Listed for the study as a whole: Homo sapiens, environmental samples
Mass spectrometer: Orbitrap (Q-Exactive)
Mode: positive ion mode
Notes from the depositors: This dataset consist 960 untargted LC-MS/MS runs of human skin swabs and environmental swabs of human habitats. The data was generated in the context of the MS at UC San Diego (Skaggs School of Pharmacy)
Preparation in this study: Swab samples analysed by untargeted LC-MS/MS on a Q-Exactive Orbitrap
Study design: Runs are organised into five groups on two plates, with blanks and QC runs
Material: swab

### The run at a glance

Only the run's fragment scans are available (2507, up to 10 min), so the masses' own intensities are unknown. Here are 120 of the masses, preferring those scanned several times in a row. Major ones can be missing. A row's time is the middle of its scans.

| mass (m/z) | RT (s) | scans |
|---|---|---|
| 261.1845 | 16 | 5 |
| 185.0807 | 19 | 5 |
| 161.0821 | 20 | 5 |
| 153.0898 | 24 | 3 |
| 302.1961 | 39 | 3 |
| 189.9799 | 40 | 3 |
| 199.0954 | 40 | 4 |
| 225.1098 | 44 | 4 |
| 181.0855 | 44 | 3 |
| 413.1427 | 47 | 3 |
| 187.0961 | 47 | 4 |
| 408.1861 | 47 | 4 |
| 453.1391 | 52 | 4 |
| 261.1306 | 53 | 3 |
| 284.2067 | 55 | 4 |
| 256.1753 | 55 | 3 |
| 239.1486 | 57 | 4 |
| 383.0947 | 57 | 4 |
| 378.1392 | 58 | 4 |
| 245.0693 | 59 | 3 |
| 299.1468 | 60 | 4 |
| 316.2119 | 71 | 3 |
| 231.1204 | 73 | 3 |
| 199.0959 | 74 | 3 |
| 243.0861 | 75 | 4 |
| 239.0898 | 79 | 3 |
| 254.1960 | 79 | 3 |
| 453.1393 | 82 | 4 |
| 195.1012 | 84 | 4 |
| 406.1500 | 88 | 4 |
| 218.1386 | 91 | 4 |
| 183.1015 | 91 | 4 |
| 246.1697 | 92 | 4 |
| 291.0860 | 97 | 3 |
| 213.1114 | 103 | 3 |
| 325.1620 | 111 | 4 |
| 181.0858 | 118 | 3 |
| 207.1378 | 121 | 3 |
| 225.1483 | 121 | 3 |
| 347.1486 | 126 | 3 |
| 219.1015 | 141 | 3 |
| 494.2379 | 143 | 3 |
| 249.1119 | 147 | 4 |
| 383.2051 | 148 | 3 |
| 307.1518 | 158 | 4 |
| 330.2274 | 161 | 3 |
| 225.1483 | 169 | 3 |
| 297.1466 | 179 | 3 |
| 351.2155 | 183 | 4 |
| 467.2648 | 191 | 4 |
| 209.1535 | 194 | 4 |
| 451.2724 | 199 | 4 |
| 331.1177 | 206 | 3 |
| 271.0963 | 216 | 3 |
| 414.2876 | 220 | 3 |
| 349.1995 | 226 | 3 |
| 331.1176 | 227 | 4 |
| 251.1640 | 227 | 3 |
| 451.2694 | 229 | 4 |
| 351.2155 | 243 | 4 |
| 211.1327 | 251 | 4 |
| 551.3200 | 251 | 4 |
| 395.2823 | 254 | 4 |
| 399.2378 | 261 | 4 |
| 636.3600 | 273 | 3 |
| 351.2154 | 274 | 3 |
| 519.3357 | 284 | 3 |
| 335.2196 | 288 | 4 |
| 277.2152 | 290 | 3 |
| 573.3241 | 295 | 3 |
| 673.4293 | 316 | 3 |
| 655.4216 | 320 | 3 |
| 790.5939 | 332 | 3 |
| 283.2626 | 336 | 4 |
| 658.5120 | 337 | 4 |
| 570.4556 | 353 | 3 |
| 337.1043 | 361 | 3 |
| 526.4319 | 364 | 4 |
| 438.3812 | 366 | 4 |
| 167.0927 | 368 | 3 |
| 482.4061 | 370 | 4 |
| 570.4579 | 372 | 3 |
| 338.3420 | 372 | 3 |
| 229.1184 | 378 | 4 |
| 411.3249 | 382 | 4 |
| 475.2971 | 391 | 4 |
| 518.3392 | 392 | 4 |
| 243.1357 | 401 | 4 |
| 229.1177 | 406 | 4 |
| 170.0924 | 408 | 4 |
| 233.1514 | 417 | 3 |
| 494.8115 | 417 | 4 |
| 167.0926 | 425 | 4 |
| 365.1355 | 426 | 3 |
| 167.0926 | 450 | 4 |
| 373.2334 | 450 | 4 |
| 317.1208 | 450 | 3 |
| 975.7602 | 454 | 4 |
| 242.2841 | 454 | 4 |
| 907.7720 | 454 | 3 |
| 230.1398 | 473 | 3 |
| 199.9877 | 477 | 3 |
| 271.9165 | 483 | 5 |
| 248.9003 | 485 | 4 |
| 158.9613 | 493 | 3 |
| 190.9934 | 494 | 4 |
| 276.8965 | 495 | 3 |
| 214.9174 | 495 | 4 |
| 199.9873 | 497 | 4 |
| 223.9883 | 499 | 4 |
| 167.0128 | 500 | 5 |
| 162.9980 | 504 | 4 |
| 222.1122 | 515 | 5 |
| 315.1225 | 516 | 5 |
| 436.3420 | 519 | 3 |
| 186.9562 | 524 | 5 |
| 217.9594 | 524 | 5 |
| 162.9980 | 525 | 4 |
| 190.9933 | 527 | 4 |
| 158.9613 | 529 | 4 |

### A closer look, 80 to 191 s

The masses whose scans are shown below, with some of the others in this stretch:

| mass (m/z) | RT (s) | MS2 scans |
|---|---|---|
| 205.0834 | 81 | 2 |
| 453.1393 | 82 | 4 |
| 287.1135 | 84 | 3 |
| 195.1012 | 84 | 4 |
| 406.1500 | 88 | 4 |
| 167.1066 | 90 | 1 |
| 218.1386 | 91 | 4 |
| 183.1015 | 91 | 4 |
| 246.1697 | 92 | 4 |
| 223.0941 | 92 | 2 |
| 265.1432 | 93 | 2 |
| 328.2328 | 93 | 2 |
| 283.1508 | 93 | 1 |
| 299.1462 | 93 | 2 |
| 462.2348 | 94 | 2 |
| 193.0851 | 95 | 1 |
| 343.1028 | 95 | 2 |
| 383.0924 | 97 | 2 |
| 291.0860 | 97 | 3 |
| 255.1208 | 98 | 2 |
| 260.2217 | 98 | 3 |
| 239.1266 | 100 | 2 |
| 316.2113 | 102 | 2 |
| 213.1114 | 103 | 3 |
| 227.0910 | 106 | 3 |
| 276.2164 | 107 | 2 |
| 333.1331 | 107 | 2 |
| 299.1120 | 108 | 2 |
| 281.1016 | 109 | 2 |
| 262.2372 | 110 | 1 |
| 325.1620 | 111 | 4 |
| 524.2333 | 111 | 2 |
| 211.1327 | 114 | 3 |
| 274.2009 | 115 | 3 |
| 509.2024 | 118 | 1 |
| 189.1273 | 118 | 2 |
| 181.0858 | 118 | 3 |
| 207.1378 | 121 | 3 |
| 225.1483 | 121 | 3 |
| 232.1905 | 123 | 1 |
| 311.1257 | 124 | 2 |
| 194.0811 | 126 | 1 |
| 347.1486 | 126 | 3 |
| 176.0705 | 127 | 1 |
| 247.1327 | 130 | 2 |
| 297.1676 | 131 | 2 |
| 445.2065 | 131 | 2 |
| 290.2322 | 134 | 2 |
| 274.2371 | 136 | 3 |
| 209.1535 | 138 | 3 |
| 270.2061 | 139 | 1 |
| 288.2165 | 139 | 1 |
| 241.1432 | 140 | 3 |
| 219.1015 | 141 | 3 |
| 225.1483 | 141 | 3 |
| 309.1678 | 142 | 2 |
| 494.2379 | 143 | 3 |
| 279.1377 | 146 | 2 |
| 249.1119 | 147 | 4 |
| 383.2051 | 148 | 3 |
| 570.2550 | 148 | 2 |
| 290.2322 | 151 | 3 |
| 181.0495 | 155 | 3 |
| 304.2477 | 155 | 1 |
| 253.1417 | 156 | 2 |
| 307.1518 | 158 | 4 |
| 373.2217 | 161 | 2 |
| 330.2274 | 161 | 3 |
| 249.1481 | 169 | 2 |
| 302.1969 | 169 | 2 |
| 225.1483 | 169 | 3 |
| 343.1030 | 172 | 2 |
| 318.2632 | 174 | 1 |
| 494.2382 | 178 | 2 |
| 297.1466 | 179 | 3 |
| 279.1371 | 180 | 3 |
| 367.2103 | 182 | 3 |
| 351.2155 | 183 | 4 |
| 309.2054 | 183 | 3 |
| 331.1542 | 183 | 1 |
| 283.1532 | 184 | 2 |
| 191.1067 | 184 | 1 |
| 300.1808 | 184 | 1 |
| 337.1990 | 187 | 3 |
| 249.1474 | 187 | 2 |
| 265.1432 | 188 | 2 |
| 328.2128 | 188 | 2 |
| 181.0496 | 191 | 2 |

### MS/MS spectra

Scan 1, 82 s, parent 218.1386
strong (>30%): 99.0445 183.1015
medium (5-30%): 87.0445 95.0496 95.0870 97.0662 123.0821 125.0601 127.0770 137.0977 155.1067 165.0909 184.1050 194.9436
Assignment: C10H20NO4+; most likely C10H16O4 as [M+NH4]+. No structure assigned. This scan alone may not settle the call. (p = 0.92).
Fragment ions: 87.0445: C4H7O2+; 95.0496: C6H7O+; 99.0445: C5H7O2+; 125.0601: C7H9O2+; 155.1067: C9H15O2+ loss of CH5NO2; 165.0909: C10H13O2+ loss of 2 H2O + NH3; 183.1015: C10H15O3+ loss of H2O + NH3

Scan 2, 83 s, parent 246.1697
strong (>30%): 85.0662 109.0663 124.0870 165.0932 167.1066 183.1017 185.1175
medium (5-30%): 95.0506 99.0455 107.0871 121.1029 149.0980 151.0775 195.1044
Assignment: Ion formula probably C12H24NO4+.

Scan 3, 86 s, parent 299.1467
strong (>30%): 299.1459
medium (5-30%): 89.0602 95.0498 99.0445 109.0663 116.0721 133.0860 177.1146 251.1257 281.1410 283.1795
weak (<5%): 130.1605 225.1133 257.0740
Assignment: C13H24NaO6+; most likely C13H24O6 as [M+Na]+. No structure assigned. This scan alone may not settle the call. (p = 0.84).
Fragment ions: 89.0602: C4H9O2+; 95.0498: C6H7O+; 99.0445: C5H7O2+; 225.1133: C12H17O4+; 251.1257: C12H20NaO4+ loss of CH4O2; 299.1459: C13H24NaO6+ precursor

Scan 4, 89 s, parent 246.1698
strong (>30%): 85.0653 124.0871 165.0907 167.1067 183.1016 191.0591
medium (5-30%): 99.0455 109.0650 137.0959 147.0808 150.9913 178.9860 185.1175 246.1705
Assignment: C12H24NO4+; most likely C12H20O4 as [M+NH4]+. No structure assigned.

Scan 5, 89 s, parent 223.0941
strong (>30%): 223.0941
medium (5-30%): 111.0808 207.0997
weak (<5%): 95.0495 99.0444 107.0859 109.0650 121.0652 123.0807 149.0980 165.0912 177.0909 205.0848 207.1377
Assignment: Appears at about the same time as scan 1, and together they fit one molecule, C10H16O4, as [M+NH4]+ there and [M+Na]+ here. The ion is then C10H16NaO4+.
Fragment ions: 95.0495: C6H7O+; 99.0444: C5H7O2+; 107.0859: C8H11+; 109.0650: C7H9O+; 111.0808: C7H11O+; 121.0652: C8H9O+; 165.0912: C10H13O2+; 223.0941: C10H16NaO4+ precursor

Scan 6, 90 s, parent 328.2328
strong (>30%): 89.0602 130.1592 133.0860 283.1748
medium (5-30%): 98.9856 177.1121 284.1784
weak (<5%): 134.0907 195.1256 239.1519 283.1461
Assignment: Ion formula probably C14H34NO7+. (p = 0.90).
Fragment ions: 89.0602: C4H9O2+; 177.1121: C8H17O4+; 283.1748: C12H27O7+ loss of C2H7N

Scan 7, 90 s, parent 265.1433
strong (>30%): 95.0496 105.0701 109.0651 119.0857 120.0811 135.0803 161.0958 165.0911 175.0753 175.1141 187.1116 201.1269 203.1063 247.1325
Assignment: Mass differences fit H2O to 247.1325, CH2O2 + H2O to 201.1269, C6H10O4 to 119.0857. Low-mass fragments fit 120.0811 C8H10N+, 119.0857 C9H11+, 109.0651 C7H9O+, 105.0701 C8H9+, 95.0496 C6H7O+.

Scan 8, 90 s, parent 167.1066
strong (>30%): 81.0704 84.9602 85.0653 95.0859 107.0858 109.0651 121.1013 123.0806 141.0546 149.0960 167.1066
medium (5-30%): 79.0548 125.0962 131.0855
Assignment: C10H15O2+; most likely C10H14O2 as [M+H]+. No structure assigned. (p = 0.86).
Fragment ions: 79.0548: C6H7+ loss of C4H8O2; 81.0704: C6H9+ loss of C4H6O2; 85.0653: C5H9O+ loss of C5H6O; 95.0859: C7H11+ loss of C3H4O2; 107.0858: C8H11+ loss of C2H4O2; 109.0651: C7H9O+ loss of C3H6O; 131.0855: C10H11+ loss of 2 H2O; 167.1066: C10H15O2+ precursor

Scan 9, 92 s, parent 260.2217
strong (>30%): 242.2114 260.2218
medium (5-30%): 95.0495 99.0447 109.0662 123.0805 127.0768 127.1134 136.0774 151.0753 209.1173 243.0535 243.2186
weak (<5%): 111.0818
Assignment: Ion formula probably C14H30NO3+.

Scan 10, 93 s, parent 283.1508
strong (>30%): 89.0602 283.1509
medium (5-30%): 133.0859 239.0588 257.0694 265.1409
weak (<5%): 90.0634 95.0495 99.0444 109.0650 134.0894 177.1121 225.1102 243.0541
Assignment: Ion formula probably C13H24NaO5+. This scan alone may not settle the call. (p = 0.83).
Fragment ions: 89.0602: C4H9O2+; 95.0495: C6H7O+; 99.0444: C5H7O2+; 109.0650: C7H9O+; 177.1121: C8H17O4+; 225.1102: C10H18NaO4+ loss of C3H6O; 265.1409: C13H22NaO4+ loss of H2O; 283.1509: C13H24NaO5+ precursor

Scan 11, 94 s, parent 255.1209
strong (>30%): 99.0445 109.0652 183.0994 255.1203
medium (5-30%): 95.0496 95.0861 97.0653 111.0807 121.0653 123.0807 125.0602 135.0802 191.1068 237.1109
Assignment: Ion formula probably C11H20NaO5+. This ion alone may not settle the call.

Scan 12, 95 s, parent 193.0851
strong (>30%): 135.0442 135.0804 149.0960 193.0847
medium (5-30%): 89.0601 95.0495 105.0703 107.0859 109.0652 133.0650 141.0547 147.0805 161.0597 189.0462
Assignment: Ion formula probably C11H13O3+. This ion alone may not settle the call. (p = 0.78).
Fragment ions: 95.0495: C6H7O+ loss of C5H6O2; 105.0703: C8H9+ loss of C3H4O3; 107.0859: C8H11+ loss of C3H2O3; 109.0652: C7H9O+ loss of C4H4O2; 133.0650: C9H9O+ loss of C2H4O2; 135.0442: C8H7O2+ loss of C3H6O; 141.0547: C7H9O3+ loss of C4H4; 147.0805: C10H11O+ loss of CH2O2; 161.0597: C10H9O2+ loss of CH4O; 193.0847: C11H13O3+ precursor

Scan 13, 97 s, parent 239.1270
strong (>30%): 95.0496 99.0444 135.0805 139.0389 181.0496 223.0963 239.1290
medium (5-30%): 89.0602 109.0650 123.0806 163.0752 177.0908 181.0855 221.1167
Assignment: Ion formula probably C13H19O4+. This scan alone may not settle the call. (p = 0.75).
Fragment ions: 89.0602: C4H9O2+; 95.0496: C6H7O+; 99.0444: C5H7O2+; 109.0650: C7H9O+; 139.0389: C7H7O3+; 163.0752: C10H11O2+ loss of C3H8O2; 177.0908: C11H13O2+ loss of C2H6O2; 181.0496: C9H9O4+ loss of C4H10; 181.0855: C10H13O3+ loss of C3H6O; 221.1167: C13H17O3+ loss of H2O; 223.0963: C12H15O4+ loss of CH4; 239.1290: C13H19O4+ precursor

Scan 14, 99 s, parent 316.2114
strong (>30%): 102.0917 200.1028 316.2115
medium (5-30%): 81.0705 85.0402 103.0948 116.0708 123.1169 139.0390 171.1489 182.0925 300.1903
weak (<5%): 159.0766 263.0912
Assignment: C16H30NO5+; most likely C16H29NO5 as [M+H]+. No structure assigned. (p = 0.83).
Structure candidates for C16H29NO5 [M+H]+, most likely first: 0.13 COC(=O)CCC(=O)OCCN1C(C)(C)CC(O)CC1(C)C; 0.87 other
Fragment ions: 81.0705: C6H9+; 102.0917: C5H12NO+; 116.0708: C5H10NO2+; 123.1169: C9H15+; 139.0390: C7H7O3+; 316.2115: C16H30NO5+ precursor

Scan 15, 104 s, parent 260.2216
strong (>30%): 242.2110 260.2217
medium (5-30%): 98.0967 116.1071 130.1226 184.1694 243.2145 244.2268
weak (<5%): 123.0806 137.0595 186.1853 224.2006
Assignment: Ion formula C14H30NO3+; adduct and structure open. (p = 0.99).
Fragment ions: 98.0967: C6H12N+; 116.1071: C6H14NO+; 130.1226: C7H16NO+; 184.1694: C11H22NO+ loss of C3H8O2; 186.1853: C11H24NO+ loss of C3H6O2; 224.2006: C14H26NO+ loss of 2 H2O; 242.2110: C14H28NO2+ loss of H2O; 260.2217: C14H30NO3+ precursor

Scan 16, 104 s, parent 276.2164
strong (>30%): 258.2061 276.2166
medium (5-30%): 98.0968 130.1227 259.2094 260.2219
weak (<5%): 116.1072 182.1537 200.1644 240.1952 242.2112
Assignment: C14H30NO4+; most likely C14H29NO4 as [M+H]+. No structure assigned. (p = 0.88).
Structure candidates for C14H29NO4 [M+H]+, most likely first: 0.18 CC(O)CN(CCCCCCCC(=O)O)CC(C)O (in silico); 0.82 other
Fragment ions: 98.0968: C6H12N+; 116.1072: C6H14NO+; 130.1227: C7H16NO+; 182.1537: C11H20NO+; 200.1644: C11H22NO2+ loss of C3H8O2; 240.1952: C14H26NO2+ loss of 2 H2O; 258.2061: C14H28NO3+ loss of H2O; 276.2166: C14H30NO4+ precursor

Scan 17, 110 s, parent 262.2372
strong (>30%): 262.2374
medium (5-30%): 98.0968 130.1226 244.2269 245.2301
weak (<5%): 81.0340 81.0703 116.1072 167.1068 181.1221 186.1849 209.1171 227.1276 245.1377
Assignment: C14H32NO3+; most likely C14H31NO3 as [M+H]+. No structure assigned. (p = 0.73).
Fragment ions: 81.0340: C5H5O+; 81.0703: C6H9+; 98.0968: C6H12N+; 116.1072: C6H14NO+; 130.1226: C7H16NO+; 186.1849: C11H24NO+ loss of C3H8O2; 244.2269: C14H30NO2+ loss of H2O; 262.2374: C14H32NO3+ precursor

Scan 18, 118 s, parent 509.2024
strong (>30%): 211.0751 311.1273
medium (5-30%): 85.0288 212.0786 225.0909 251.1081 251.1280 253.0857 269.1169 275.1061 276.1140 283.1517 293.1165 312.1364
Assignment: C25H33O11+; most likely C25H32O11 as [M+H]+. No structure assigned. (p = 0.93).
Fragment ions: 85.0288: C4H5O2+; 211.0751: C14H11O2+; 225.0909: C15H13O2+; 251.1280: C14H19O4+; 253.0857: C16H13O3+; 269.1169: C17H17O3+; 275.1061: C19H15O2+; 311.1273: C19H19O4+; 312.1364: C19H20O4+•

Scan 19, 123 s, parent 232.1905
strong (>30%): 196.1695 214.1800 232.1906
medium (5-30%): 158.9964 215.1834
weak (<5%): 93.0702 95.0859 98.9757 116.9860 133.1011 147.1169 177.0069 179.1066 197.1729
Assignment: C12H26NO3+; most likely C12H25NO3 as [M+H]+. No structure assigned. (p = 0.76).
Fragment ions: 93.0702: C7H9+; 95.0859: C7H11+; 147.1169: C11H15+; 196.1695: C12H22NO+ loss of 2 H2O; 214.1800: C12H24NO2+ loss of H2O; 232.1906: C12H26NO3+ precursor

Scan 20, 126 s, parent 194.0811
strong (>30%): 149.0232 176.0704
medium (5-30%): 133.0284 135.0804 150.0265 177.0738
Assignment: [M+H]+ of C10H11NO3; best candidate, uncertain: 2-(dimethylcarbamoyl)benzoic acid, CN(C)C(=O)c1ccccc1C(=O)O. (p = 0.56).
Structure candidates for C10H11NO3 [M+H]+, most likely first: 0.56 2-(dimethylcarbamoyl)benzoic acid, CN(C)C(=O)c1ccccc1C(=O)O; 0.44 other
Fragment ions: 133.0284: C8H5O2+ loss of C2H7NO; 149.0232: C8H5O3+ loss of C2H7N; 176.0704: C10H10NO2+ loss of H2O

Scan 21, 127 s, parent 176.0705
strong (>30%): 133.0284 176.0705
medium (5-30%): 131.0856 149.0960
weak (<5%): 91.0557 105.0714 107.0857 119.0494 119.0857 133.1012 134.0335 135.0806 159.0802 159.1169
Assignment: Comes out with scan 20, and together they fit one molecule, C10H11NO3, as [M+H]+ there and [M+H-H2O]+ here. The ion is then C10H10NO2+.
Fragment ions: 119.0494: C8H7O+ loss of C2H3NO; 133.0284: C8H5O2+ loss of C2H5N; 176.0705: C10H10NO2+ precursor

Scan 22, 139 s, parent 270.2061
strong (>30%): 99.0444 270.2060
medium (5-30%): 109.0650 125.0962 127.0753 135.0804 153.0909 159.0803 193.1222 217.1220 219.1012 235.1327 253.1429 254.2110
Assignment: Ion formula probably C15H28NO3+. (p = 0.83).
Fragment ions: 99.0444: C5H7O2+; 109.0650: C7H9O+; 127.0753: C7H11O2+; 193.1222: C12H17O2+; 270.2060: C15H28NO3+ precursor

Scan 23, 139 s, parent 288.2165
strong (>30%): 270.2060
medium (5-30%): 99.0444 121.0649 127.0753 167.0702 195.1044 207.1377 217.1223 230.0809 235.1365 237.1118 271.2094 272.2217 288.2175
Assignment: Ion formula C15H30NO4+; adduct and structure open. (p = 0.99).
Fragment ions: 99.0444: C5H7O2+; 121.0649: C8H9O+; 127.0753: C7H11O2+; 207.1377: C13H19O2+; 270.2060: C15H28NO3+ loss of H2O; 288.2175: C15H30NO4+ precursor

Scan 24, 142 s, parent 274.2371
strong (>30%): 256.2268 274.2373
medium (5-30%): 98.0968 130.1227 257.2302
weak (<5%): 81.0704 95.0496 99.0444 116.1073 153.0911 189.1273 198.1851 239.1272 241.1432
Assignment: C15H32NO3+; most likely C15H31NO3 as [M+H]+. No structure assigned. (p = 0.94).
Fragment ions: 81.0704: C6H9+; 95.0496: C6H7O+; 98.0968: C6H12N+; 99.0444: C5H7O2+; 116.1073: C6H14NO+; 130.1227: C7H16NO+; 198.1851: C12H24NO+ loss of C3H8O2; 256.2268: C15H30NO2+ loss of H2O; 274.2373: C15H32NO3+ precursor

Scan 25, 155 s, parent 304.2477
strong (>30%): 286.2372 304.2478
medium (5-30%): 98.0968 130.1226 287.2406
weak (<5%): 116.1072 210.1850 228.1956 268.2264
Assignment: C16H34NO4+; most likely C16H33NO4 as [M+H]+. No structure assigned. (p = 0.93).
Structure candidates for C16H33NO4 [M+H]+, most likely first: 0.16 CC(O)CN(CCCCCCCCCC(=O)O)CC(C)O (in silico); 0.84 other
Fragment ions: 98.0968: C6H12N+; 116.1072: C6H14NO+; 130.1226: C7H16NO+; 210.1850: C13H24NO+; 228.1956: C13H26NO2+ loss of C3H8O2; 268.2264: C16H30NO2+ loss of 2 H2O; 286.2372: C16H32NO3+ loss of H2O; 304.2478: C16H34NO4+ precursor

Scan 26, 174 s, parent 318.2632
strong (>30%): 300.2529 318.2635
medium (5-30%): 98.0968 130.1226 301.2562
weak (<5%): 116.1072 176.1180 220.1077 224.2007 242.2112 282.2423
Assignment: C17H36NO4+; most likely C17H35NO4 as [M+H]+. No structure assigned. (p = 0.82).
Fragment ions: 98.0968: C6H12N+; 116.1072: C6H14NO+; 130.1226: C7H16NO+; 224.2007: C14H26NO+; 242.2112: C14H28NO2+ loss of C3H8O2; 282.2423: C17H32NO2+ loss of 2 H2O; 300.2529: C17H34NO3+ loss of H2O; 318.2635: C17H36NO4+ precursor

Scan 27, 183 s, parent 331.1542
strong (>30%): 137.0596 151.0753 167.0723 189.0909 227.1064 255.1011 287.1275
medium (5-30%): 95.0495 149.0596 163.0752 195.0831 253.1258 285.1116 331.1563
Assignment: Ion formula C19H23O5+; adduct and structure open. (p = 1.00).
Fragment ions: 95.0495: C6H7O+; 137.0596: C8H9O2+; 149.0596: C9H9O2+; 151.0753: C9H11O2+; 163.0752: C10H11O2+; 189.0909: C12H13O2+; 227.1064: C15H15O2+; 255.1011: C16H15O3+ loss of C3H8O2; 285.1116: C17H17O4+ loss of C2H6O; 287.1275: C17H19O4+ loss of C2H4O; 331.1563: C19H23O5+ precursor

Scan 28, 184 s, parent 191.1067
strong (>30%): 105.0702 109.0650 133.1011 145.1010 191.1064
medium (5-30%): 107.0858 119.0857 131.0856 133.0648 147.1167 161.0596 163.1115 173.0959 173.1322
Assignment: Ion formula C12H15O2+; adduct and structure open. (p = 1.00).
Fragment ions: 105.0702: C8H9+ loss of C4H6O2; 107.0858: C8H11+ loss of C4H4O2; 109.0650: C7H9O+ loss of C5H6O; 119.0857: C9H11+ loss of C3H4O2; 131.0856: C10H11+ loss of C2H4O2; 133.0648: C9H9O+ loss of C3H6O; 145.1010: C11H13+ loss of CH2O2; 147.1167: C11H15+ loss of CO2; 161.0596: C10H9O2+ loss of C2H6; 163.1115: C11H15O+ loss of CO; 173.0959: C12H13O+ loss of H2O; 191.1064: C12H15O2+ precursor

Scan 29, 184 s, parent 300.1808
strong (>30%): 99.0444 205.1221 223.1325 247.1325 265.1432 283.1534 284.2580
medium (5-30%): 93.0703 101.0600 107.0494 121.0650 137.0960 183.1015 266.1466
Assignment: C15H26NO5+; most likely C15H22O5 as [M+NH4]+. No structure assigned. (p = 0.98).
Fragment ions: 93.0703: C7H9+; 99.0444: C5H7O2+; 101.0600: C5H9O2+; 107.0494: C7H7O+; 121.0650: C8H9O+; 137.0960: C9H13O+; 183.1015: C10H15O3+; 205.1221: C13H17O2+; 223.1325: C13H19O3+ loss of C2H7NO2; 247.1325: C15H19O3+ loss of 2 H2O + NH3; 265.1432: C15H21O4+ loss of H2O + NH3; 283.1534: C15H23O5+ loss of NH3

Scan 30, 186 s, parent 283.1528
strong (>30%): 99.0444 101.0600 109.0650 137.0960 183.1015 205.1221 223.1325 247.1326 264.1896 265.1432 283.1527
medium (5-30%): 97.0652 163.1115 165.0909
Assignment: C15H23O5+; most likely C15H22O5 as [M+H]+. No structure assigned. (p = 0.94).
Structure candidates for C15H22O5 [M+H]+, most likely first: 0.34 artemisinin, CC1CCC2C(C)C(=O)OC3OC4(C)CCC1C32OO4; 0.13 CC1CCC2C(C)(C=O)OC3OC4(C)CCC1C32OO4; 0.10 CC1CCC2CC(=O)OC3(C)OC4(C)CCC1C23OO4; 0.10 CC1COC2OC3(C)CCC4C(C)C(=O)CC1C24OO3; 0.03 2,5,8,11,14-Pentadecanepentone, CC(=O)CCC(=O)CCC(=O)CCC(=O)CCC(C)=O; 0.30 other
Fragment ions: 97.0652: C6H9O+; 99.0444: C5H7O2+; 101.0600: C5H9O2+; 109.0650: C7H9O+; 137.0960: C9H13O+; 163.1115: C11H15O+; 165.0909: C10H13O2+; 183.1015: C10H15O3+; 205.1221: C13H17O2+ loss of C2H6O3; 223.1325: C13H19O3+ loss of C2H4O2; 247.1326: C15H19O3+ loss of 2 H2O; 265.1432: C15H21O4+ loss of H2O; 283.1527: C15H23O5+ precursor

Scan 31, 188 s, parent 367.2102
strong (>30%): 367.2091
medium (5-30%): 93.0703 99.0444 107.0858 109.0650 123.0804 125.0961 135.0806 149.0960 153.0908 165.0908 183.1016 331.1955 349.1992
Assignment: Ion formula probably C18H32NaO6+. (p = 0.77).
Fragment ions: 93.0703: C7H9+; 99.0444: C5H7O2+; 107.0858: C8H11+; 109.0650: C7H9O+; 165.0908: C10H13O2+; 183.1016: C10H15O3+; 349.1992: C18H30NaO5+ loss of H2O; 367.2091: C18H32NaO6+ precursor

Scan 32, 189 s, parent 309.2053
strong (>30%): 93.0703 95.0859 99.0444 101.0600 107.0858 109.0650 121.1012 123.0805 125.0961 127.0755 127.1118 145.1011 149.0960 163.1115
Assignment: Ion formula C18H29O4+; adduct and structure open. (p = 1.00).
Fragment ions: 93.0703: C7H9+; 95.0859: C7H11+; 99.0444: C5H7O2+; 101.0600: C5H9O2+; 107.0858: C8H11+; 109.0650: C7H9O+; 127.0755: C7H11O2+; 127.1118: C8H15O+; 145.1011: C11H13+; 163.1115: C11H15O+

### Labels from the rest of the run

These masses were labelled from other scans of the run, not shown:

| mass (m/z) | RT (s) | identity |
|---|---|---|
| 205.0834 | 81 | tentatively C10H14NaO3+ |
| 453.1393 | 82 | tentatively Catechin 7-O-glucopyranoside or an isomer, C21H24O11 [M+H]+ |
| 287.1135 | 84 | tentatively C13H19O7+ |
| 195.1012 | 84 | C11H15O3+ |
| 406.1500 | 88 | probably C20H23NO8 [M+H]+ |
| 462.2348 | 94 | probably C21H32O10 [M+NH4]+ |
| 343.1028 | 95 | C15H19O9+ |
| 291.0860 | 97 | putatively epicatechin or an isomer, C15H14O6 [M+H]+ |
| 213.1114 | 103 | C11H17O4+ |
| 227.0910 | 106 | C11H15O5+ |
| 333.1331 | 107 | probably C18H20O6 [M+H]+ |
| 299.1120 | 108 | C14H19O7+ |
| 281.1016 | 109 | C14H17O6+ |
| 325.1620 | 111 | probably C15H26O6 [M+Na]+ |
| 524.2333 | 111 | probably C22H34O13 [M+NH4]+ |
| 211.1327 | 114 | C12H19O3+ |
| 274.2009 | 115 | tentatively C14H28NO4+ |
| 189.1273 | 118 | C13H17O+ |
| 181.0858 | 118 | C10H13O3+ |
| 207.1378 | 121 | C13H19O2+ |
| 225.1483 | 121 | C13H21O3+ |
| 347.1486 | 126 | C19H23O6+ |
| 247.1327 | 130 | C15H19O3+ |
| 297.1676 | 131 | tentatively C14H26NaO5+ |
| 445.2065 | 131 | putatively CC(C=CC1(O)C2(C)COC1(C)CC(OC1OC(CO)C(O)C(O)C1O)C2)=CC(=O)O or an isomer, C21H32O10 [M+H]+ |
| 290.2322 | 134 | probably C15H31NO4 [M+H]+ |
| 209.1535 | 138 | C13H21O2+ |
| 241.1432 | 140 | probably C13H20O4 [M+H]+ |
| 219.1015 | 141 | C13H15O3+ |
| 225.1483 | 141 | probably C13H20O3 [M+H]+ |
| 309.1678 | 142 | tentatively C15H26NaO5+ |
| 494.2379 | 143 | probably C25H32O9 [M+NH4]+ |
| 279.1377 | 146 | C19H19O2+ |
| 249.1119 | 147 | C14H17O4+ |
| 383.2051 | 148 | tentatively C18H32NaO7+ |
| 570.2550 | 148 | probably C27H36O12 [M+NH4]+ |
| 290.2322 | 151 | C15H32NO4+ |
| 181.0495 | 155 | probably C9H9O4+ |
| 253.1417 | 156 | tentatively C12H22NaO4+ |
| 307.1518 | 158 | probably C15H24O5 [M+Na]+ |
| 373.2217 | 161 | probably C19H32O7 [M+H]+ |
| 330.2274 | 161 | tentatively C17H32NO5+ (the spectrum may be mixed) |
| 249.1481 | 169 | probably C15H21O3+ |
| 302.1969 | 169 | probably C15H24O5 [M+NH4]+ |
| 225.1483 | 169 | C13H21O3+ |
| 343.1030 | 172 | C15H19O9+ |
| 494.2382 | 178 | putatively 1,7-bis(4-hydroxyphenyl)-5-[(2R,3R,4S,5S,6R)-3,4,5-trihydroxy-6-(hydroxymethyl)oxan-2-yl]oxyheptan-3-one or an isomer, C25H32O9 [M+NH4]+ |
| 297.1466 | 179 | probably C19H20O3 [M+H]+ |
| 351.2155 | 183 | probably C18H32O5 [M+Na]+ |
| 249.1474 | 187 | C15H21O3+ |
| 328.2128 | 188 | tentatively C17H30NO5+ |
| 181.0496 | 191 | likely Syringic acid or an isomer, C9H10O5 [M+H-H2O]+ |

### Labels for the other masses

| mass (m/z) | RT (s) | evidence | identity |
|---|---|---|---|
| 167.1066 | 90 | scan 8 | probably C10H14O2 [M+H]+ |
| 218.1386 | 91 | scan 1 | probably C10H16O4 [M+NH4]+ |
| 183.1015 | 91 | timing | probably [M+H-H2O]+ of the molecule that gives 218.1386 (C10H16O4) |
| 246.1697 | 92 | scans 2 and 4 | probably C12H20O4 [M+NH4]+ |
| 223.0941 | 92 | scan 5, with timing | probably [M+Na]+ of the molecule that gives 218.1386 (C10H16O4) |
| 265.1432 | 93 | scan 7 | unassigned |
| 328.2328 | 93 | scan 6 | tentatively C14H34NO7+ |
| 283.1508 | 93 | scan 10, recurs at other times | tentatively C13H24NaO5+ (perhaps background, or a peak's tail) |
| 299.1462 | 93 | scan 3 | probably C13H24O6 [M+Na]+ |
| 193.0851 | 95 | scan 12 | tentatively C11H13O3+ |
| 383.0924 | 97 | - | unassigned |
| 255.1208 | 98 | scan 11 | tentatively C11H20NaO5+ |
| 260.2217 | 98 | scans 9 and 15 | tentatively C14H30NO3+ |
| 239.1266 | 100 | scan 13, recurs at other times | tentatively C13H19O4+ (perhaps background, or a peak's tail) |
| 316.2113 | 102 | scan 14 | probably C16H29NO5 [M+H]+ |
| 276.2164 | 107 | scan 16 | probably C14H29NO4 [M+H]+ |
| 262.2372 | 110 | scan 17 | probably C14H31NO3 [M+H]+ |
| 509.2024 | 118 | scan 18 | probably C25H32O11 [M+H]+ |
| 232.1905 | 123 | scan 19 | probably C12H25NO3 [M+H]+ |
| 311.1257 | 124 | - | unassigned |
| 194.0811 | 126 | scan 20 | tentatively 2-(dimethylcarbamoyl)benzoic acid, C10H11NO3 [M+H]+, usually a lab contaminant |
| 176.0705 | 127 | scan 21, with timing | probably [M+H-H2O]+ of the molecule that gives 194.0811 (tentatively 2-(dimethylcarbamoyl)benzoic acid), usually a lab contaminant |
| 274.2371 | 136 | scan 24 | probably C15H31NO3 [M+H]+ |
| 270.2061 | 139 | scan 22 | tentatively C15H28NO3+ |
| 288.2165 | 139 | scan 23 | C15H30NO4+ |
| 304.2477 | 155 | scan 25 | probably C16H33NO4 [M+H]+ |
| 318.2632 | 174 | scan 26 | probably C17H35NO4 [M+H]+ |
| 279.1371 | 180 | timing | probably [M+H-H2O]+ of the molecule that gives 297.1466 (C19H20O3) |
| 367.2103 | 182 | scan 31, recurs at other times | tentatively C18H32NaO6+ (perhaps background, or a peak's tail) |
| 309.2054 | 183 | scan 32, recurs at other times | C18H29O4+ (perhaps background, or a peak's tail) |
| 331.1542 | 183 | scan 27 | C19H23O5+ |
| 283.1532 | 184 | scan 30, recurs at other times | probably C15H22O5 [M+H]+ (perhaps background, or a peak's tail) |
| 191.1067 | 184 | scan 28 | C12H15O2+ |
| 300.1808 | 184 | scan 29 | probably C15H22O5 [M+NH4]+ |
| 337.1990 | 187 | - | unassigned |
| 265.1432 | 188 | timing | probably [M+H-H2O]+ of the molecule that gives 300.1808 (C15H22O5) |

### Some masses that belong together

- At 91 s, 3 masses probably come from one molecule, C10H16O4: 218.1386 [M+NH4]+, 223.0941 [M+Na]+ and 183.1015 [M+H-H2O]+.
- At 126 s, 2 masses probably come from one molecule, tentatively 2-(dimethylcarbamoyl)benzoic acid (C10H11NO3), usually a lab contaminant: 194.0811 [M+H]+ and 176.0705 [M+H-H2O]+.
- At 179 s, 2 masses probably come from one molecule, C19H20O3: 297.1466 [M+H]+ and 279.1371 [M+H-H2O]+.
- At 184 s, 2 masses probably come from one molecule, C15H22O5: 300.1808 [M+NH4]+ and 265.1432 [M+H-H2O]+.